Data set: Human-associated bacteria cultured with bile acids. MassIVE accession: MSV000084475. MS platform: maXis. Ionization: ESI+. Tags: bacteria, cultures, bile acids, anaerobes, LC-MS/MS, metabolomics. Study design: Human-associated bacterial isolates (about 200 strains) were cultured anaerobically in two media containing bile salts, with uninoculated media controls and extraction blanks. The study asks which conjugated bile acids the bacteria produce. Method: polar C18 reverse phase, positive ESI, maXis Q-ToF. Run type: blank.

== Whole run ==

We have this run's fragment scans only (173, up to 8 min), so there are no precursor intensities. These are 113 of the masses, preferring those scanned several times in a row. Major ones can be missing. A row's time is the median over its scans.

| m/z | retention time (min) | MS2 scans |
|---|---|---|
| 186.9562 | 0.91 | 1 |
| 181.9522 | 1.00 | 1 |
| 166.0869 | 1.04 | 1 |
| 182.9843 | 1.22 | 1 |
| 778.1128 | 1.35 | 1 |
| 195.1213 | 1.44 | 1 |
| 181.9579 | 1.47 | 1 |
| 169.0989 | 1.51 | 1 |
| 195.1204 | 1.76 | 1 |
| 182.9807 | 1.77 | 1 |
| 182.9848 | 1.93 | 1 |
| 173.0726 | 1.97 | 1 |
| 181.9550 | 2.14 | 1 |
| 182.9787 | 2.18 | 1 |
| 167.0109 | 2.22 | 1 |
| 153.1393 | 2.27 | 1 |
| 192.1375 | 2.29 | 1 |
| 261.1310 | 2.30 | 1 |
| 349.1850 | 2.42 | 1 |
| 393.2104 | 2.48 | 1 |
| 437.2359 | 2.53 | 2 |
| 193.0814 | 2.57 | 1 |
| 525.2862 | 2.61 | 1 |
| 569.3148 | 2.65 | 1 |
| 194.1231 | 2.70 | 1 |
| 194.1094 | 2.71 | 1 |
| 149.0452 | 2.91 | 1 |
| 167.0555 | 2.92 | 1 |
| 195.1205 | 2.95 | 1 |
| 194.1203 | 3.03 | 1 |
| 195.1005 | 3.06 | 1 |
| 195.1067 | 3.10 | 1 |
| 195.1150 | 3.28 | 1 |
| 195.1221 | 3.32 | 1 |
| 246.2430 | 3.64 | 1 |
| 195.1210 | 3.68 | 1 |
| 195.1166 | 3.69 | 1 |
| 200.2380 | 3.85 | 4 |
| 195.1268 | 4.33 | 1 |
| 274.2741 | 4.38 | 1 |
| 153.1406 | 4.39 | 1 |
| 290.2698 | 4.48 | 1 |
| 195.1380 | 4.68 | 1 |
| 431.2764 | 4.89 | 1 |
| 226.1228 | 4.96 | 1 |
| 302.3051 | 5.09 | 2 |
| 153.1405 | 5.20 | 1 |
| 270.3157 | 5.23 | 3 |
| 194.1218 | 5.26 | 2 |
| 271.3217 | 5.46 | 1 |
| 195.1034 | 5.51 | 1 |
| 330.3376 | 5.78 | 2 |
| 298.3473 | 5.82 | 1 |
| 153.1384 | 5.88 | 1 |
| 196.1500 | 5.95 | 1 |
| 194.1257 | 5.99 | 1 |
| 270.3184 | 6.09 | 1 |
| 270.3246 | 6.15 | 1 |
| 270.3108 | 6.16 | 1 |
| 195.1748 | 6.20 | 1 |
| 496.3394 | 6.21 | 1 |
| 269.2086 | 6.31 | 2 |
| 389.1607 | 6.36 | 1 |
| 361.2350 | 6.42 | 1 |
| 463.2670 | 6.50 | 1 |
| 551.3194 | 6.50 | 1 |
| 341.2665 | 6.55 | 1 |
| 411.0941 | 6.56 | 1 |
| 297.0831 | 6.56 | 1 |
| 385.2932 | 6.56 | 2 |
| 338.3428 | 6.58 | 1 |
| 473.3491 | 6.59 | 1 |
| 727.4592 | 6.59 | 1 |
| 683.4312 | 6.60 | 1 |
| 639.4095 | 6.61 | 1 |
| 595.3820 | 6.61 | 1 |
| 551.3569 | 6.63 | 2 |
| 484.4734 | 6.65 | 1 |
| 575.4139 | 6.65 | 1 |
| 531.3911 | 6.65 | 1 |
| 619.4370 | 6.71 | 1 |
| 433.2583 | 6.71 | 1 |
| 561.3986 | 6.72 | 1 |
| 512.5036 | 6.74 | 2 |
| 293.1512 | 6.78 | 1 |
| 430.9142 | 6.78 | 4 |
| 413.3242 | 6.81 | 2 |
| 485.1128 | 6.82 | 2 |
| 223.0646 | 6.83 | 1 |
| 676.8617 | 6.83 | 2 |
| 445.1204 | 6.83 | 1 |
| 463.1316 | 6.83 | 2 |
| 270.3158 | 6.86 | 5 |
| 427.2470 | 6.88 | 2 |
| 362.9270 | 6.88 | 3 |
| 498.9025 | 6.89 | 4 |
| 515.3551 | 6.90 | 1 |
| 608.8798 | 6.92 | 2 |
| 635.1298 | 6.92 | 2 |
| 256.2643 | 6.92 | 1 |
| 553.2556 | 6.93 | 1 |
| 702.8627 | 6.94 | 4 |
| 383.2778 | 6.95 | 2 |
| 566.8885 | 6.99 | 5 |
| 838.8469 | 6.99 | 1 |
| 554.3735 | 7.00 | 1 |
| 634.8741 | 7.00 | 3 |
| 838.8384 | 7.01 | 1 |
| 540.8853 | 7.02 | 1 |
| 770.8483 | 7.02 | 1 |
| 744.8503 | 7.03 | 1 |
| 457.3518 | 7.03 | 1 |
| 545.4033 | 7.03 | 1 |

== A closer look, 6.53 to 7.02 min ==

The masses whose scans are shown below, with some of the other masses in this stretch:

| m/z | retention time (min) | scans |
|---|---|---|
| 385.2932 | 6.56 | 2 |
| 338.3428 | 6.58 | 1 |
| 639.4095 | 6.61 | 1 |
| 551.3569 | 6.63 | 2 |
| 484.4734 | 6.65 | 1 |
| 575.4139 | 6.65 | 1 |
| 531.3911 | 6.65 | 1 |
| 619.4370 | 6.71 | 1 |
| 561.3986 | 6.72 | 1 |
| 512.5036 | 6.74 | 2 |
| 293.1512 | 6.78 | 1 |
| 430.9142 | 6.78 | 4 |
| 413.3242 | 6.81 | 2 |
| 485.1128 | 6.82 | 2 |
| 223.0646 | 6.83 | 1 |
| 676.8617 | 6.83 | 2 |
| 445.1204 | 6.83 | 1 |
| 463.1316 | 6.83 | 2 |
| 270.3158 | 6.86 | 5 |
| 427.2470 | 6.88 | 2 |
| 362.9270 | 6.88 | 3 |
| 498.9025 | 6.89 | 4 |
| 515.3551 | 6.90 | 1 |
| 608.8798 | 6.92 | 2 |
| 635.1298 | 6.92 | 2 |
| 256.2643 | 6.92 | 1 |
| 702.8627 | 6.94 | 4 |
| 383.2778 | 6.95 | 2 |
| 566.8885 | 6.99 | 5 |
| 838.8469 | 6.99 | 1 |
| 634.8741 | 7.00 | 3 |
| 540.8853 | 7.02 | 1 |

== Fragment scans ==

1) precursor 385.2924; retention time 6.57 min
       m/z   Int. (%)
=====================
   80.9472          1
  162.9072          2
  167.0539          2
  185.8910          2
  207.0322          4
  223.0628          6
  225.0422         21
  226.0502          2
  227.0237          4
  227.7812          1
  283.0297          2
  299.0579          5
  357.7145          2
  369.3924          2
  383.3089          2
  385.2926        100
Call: Reads as siloxane background ion. Confidence 0.95.

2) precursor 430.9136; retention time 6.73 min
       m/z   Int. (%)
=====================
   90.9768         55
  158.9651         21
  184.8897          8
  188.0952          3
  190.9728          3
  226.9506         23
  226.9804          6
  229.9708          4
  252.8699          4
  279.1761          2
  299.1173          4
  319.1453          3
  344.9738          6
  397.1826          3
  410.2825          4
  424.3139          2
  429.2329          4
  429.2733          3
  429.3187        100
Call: Reads as salt cluster ion. Confidence 0.80.

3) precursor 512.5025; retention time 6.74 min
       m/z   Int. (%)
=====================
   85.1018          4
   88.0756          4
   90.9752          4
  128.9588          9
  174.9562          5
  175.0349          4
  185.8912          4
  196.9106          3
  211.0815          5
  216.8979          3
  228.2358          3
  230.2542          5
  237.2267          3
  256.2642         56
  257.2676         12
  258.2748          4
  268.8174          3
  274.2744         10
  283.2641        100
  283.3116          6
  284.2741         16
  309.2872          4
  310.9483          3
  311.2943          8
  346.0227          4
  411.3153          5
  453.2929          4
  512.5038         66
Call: Ion formula C32H66NO3+; adduct and structure open. A better scan would help confirm this. Confidence 0.94.
Peaks:
  m/z 85.1018 C6H13+
  m/z 256.2642 C16H34NO+
  m/z 274.2744 C16H36NO2+
  m/z 283.2641 C18H35O2+
  m/z 311.2943 C20H39O2+
  m/z 512.5038 precursor

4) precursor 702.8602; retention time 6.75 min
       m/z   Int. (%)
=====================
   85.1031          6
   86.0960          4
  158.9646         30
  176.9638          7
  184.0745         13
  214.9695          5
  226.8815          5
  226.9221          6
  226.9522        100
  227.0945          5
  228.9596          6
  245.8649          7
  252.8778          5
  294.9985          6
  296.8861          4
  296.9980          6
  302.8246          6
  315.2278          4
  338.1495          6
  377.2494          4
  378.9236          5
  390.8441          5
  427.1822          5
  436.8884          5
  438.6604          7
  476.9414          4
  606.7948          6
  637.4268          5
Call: Reads as salt cluster ion. A better scan would help confirm this. Confidence 0.80.

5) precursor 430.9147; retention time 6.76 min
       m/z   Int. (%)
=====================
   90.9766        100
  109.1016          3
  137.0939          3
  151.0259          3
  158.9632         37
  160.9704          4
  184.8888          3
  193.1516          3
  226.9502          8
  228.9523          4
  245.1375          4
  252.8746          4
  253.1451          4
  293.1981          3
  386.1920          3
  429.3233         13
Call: Reads as salt cluster ion. Confidence 0.84.

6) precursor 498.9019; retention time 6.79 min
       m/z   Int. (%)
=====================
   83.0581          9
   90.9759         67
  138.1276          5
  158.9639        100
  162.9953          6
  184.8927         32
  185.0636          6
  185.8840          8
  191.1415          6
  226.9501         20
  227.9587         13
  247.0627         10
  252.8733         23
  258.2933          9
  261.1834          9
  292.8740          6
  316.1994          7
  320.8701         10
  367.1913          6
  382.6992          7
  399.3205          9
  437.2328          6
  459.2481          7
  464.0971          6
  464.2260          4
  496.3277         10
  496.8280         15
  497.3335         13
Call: Reads as salt cluster ion. A better scan would help confirm this. Confidence 0.66.

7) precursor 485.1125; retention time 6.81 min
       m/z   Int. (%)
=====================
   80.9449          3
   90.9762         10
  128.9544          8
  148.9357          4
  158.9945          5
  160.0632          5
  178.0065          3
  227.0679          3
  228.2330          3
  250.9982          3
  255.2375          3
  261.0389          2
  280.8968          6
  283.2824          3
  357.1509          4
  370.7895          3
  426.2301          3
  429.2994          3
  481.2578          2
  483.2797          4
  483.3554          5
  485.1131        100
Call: Ion formula probably C23H21F3N2NaO3S+. This ion alone may not settle the call.

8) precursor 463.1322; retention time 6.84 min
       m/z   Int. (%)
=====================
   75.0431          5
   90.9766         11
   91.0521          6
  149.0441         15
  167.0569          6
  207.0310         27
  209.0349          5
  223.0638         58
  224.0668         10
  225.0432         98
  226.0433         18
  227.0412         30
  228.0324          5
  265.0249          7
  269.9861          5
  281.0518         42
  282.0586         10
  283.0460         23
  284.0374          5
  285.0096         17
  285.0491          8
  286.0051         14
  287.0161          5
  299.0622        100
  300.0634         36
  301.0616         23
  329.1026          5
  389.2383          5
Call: Low-mass fragments fit 75.0431 C3H7O2+. No confident formula. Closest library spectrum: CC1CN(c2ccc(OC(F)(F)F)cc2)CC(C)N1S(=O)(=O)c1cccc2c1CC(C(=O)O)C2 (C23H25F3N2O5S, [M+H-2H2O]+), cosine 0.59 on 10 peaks; too weak to name it.

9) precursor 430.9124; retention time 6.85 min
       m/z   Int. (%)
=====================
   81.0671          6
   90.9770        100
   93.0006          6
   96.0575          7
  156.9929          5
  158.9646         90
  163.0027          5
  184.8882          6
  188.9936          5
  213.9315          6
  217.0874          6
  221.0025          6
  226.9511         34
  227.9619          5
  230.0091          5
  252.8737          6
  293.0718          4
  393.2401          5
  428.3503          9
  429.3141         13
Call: Reads as salt cluster ion. Confidence 0.84.

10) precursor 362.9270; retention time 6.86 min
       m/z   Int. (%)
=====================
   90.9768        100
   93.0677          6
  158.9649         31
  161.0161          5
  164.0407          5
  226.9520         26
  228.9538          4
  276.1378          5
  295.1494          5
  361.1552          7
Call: Reads as salt cluster ion. Confidence 0.80.

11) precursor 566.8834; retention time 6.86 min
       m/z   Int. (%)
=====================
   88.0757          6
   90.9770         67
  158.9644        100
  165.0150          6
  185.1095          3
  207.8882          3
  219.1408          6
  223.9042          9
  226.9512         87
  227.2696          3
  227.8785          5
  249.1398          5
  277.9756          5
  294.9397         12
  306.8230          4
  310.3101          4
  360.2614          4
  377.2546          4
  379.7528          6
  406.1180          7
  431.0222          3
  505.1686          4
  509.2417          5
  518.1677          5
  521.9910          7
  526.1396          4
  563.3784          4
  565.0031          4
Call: Reads as inorganic or metal-containing ion. Confidence 0.80.

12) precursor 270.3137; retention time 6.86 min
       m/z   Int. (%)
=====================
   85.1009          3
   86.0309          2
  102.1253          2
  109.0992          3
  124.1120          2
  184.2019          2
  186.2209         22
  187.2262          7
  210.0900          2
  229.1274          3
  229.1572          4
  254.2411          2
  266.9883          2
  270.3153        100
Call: Ion formula C18H40N+; adduct and structure open. A better scan would help confirm this. Confidence 0.93.
Peaks:
  m/z 85.1009 C6H13+
  m/z 186.2209 C12H28N+ loss of C6H12
  m/z 270.3153 precursor

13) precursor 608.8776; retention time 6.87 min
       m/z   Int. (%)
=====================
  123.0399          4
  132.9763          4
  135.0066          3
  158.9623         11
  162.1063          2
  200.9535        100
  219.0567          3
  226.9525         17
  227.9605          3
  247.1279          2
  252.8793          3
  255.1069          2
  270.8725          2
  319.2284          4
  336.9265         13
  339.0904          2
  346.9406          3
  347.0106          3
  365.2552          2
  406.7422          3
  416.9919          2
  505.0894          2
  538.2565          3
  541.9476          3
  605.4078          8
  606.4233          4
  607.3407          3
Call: Reads as inorganic or metal-containing ion. Confidence 0.80.

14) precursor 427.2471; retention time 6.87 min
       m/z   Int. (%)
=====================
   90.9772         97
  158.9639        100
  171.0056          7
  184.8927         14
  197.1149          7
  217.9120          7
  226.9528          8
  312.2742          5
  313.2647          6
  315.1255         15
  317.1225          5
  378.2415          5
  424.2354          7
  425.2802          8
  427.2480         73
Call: Ion formula probably C24H36NaO5+. A better scan would help confirm this. Some main peaks are unassigned, so the spectrum may be mixed.

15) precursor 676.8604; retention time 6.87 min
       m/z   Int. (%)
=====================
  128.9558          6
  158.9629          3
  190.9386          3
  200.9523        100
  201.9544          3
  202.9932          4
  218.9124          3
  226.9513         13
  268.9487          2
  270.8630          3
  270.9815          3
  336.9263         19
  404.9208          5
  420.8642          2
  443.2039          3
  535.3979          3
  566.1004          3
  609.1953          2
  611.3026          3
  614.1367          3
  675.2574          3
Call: Reads as inorganic or metal-containing ion. Confidence 0.80.

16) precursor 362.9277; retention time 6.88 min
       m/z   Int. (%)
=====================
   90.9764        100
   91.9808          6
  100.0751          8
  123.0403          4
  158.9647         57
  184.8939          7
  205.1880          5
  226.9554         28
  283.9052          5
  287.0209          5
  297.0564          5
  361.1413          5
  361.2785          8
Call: Reads as salt cluster ion. Confidence 0.80.

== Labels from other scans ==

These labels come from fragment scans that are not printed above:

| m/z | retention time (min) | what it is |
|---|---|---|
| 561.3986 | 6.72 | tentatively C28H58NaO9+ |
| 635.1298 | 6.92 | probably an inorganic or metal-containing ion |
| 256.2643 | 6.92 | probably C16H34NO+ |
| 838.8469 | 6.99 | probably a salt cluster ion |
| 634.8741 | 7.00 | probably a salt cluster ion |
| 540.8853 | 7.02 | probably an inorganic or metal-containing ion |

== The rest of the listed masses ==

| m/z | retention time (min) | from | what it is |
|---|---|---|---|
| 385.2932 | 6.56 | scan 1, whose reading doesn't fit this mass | no label |
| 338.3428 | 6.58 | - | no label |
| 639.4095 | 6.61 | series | likely an ethoxylated polymer, in a series 44.026 Da apart in neutral mass |
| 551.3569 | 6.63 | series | likely an ethoxylated polymer, in a series 44.026 Da apart in neutral mass |
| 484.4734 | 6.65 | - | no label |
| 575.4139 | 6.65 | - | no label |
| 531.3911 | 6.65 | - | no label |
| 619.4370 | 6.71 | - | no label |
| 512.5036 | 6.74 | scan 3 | probably C32H66NO3+ |
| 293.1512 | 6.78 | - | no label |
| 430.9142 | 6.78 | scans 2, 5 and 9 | probably a salt cluster ion |
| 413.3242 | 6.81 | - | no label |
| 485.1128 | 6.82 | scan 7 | tentatively C23H21F3N2NaO3S+ |
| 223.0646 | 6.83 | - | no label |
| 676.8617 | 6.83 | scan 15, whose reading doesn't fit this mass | no label |
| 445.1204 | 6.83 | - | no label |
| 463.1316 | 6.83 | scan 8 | no label |
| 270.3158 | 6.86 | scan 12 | probably C18H40N+ |
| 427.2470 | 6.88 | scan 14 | tentatively C24H36NaO5+ (the spectrum may be mixed) |
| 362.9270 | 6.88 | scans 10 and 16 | probably a salt cluster ion |
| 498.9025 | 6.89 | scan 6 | probably a salt cluster ion |
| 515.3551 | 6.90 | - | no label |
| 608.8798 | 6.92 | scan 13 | probably an inorganic or metal-containing ion |
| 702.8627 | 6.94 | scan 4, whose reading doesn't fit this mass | no label |
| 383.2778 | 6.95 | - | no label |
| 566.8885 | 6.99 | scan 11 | probably an inorganic or metal-containing ion |